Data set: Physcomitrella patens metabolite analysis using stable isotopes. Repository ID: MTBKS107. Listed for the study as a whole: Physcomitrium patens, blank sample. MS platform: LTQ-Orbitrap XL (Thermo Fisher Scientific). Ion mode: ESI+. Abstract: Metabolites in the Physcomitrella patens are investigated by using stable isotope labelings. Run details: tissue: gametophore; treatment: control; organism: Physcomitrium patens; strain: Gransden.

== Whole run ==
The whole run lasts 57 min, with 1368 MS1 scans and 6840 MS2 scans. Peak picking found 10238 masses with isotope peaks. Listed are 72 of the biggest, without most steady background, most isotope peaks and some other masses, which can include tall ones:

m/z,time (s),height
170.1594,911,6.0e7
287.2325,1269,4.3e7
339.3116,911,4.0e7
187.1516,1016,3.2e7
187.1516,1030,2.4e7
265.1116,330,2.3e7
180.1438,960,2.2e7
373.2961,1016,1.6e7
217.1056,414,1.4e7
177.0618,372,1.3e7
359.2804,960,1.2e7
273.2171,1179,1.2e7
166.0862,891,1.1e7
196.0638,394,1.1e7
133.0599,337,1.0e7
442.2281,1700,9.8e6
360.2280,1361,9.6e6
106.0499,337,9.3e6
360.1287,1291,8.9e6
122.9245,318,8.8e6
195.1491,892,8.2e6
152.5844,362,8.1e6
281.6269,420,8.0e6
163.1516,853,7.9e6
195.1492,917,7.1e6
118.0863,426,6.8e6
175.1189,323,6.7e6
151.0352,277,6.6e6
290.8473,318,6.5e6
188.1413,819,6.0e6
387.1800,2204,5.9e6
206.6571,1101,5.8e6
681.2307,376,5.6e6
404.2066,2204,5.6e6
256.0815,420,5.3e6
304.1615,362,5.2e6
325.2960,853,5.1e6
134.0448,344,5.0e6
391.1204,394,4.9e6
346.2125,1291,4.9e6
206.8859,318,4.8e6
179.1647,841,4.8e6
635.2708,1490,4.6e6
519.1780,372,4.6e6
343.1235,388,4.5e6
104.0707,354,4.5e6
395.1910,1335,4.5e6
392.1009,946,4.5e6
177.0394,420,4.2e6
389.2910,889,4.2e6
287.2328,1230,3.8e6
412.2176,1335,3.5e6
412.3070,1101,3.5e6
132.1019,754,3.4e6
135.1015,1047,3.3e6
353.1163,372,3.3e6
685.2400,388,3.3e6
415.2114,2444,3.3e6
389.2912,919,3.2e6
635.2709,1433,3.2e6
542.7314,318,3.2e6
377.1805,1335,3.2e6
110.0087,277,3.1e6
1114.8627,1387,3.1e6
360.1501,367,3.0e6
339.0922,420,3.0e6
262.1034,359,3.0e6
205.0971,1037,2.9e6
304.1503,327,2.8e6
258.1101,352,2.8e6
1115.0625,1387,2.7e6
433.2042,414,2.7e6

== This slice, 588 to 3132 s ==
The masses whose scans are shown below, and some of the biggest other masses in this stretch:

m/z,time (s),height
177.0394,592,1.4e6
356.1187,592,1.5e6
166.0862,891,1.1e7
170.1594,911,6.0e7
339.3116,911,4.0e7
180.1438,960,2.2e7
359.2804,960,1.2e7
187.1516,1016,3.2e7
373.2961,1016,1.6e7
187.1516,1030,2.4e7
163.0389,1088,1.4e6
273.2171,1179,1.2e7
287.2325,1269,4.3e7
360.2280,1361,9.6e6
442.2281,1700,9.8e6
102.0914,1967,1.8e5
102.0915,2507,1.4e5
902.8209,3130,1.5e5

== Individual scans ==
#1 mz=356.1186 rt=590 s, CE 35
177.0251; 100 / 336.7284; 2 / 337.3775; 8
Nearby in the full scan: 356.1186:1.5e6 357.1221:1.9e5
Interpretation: Composition C12H22NO11+; not identified further. This ion alone may not settle the call. Confidence 0.90.

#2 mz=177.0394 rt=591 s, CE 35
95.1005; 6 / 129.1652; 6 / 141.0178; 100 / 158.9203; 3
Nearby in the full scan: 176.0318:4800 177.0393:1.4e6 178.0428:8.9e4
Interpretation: Composition C6H9O6+; not identified further. Confidence 0.96.

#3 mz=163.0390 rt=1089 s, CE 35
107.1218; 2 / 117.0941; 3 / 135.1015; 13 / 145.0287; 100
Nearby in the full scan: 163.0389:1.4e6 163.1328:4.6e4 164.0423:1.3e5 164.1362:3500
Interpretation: Composition C9H7O3+; not identified further. Confidence 0.95.

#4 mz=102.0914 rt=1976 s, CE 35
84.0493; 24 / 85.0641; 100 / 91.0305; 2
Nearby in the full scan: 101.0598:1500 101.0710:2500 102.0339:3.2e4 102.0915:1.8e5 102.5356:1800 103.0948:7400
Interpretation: Composition C5H12NO+; not identified further. Confidence 0.97.

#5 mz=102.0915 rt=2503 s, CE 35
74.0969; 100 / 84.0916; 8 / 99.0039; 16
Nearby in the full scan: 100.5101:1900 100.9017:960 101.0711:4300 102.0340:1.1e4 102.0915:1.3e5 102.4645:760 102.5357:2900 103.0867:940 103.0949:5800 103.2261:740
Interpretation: Composition C5H12NO+; not identified further. Confidence 1.00.

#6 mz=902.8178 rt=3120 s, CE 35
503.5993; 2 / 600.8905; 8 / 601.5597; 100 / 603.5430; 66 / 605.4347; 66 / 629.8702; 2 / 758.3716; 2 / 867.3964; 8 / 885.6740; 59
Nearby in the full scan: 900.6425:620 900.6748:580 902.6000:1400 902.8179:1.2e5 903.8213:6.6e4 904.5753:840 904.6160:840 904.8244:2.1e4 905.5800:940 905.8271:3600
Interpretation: Composition C57H108NO6+; not identified further. Confidence 0.95.

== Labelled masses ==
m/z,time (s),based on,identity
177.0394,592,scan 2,C6H9O6+
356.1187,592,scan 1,probably C12H22NO11+
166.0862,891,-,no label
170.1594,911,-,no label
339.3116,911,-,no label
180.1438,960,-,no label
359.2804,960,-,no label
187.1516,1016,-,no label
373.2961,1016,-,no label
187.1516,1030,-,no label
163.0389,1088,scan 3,C9H7O3+
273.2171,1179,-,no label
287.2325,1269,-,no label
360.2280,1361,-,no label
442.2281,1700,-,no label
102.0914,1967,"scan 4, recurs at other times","C5H12NO+ (perhaps background, or a peak's tail)"
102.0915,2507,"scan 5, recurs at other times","C5H12NO+ (perhaps background, or a peak's tail)"
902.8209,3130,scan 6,C57H108NO6+